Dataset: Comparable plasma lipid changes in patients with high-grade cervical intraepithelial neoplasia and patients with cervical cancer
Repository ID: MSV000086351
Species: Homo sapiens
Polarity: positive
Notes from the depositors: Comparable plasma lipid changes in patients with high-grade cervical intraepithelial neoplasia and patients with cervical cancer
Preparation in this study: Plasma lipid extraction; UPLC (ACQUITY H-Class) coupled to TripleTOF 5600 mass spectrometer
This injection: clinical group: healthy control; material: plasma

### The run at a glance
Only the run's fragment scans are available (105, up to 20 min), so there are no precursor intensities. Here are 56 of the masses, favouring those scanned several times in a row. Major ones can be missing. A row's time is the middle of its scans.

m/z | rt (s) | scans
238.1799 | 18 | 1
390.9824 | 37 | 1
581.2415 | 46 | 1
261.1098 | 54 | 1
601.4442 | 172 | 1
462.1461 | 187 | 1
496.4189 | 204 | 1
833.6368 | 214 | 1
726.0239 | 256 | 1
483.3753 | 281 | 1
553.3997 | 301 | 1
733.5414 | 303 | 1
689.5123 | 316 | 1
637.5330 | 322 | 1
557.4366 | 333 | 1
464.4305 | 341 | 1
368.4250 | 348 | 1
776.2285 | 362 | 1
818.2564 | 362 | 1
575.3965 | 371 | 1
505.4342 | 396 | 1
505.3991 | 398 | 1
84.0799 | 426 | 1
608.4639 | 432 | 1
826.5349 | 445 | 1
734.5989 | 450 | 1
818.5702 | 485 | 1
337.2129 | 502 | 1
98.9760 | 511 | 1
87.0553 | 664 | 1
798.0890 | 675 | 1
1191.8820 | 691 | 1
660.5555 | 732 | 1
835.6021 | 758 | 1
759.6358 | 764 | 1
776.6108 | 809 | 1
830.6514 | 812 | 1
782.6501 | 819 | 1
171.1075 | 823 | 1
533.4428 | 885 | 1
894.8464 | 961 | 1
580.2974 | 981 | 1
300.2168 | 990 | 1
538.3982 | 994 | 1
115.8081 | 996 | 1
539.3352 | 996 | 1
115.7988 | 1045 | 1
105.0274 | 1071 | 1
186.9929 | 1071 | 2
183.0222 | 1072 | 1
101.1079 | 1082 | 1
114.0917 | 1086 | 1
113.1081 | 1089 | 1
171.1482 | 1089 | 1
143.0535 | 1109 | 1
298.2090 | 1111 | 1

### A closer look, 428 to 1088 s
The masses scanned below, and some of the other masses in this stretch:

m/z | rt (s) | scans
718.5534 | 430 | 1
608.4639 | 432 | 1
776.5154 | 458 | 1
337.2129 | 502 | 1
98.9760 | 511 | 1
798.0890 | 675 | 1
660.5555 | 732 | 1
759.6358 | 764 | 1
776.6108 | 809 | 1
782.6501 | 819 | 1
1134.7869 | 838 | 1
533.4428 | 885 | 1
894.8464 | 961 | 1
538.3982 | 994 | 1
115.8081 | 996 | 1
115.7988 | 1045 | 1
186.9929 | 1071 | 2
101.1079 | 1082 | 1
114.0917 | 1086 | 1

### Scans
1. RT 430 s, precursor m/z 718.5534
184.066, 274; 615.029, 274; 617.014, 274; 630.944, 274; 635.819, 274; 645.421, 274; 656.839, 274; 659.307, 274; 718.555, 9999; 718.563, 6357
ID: Best ion formula, uncertain: C39H78N2O7P+. The selected precursor is its M+1 isotope peak.

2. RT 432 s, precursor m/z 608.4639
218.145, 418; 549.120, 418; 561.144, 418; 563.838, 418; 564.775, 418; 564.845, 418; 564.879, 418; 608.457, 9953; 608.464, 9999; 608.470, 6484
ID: Best ion formula, uncertain: C32H67NO7P+. This scan alone may not settle the call.

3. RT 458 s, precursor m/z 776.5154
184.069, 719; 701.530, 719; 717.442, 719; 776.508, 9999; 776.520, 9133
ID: Best ion formula, uncertain: C44H75NO8P+.

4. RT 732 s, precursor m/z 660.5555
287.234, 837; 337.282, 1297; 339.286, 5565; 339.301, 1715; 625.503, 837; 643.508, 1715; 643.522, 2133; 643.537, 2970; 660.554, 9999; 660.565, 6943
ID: The ion is C41H74NO5+. This scan alone may not settle the call.

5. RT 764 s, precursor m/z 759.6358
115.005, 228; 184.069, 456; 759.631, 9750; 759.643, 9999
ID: Best ion formula, uncertain: C43H88N2O6P+.

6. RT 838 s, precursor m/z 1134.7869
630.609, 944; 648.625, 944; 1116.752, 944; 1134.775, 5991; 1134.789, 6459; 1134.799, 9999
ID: Best ion formula, uncertain: C60H112NO18+. (p = 0.81).
Fragment ions: 1134.799: precursor; 1134.789: precursor; 1134.775: precursor; 648.625: C42H82NO3+; 630.609: C38H80NO5+

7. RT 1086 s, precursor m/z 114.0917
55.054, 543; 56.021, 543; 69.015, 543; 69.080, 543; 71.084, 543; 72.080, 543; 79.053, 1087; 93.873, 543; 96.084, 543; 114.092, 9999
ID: The ion is C6H12NO+.

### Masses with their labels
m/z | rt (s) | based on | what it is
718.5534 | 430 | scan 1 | perhaps an isotope peak of C39H78N2O7P+
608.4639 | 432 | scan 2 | tentatively C32H67NO7P+
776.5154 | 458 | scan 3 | tentatively C44H75NO8P+
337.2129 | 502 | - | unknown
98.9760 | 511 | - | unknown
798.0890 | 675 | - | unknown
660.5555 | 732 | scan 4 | probably C41H74NO5+
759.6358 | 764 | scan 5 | tentatively C43H88N2O6P+
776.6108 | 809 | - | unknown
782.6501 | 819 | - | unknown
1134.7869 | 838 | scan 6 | tentatively C60H112NO18+
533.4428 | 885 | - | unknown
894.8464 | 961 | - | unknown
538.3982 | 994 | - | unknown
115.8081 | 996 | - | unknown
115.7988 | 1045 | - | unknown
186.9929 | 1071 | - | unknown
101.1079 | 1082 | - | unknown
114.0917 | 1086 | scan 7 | probably C6H12NO+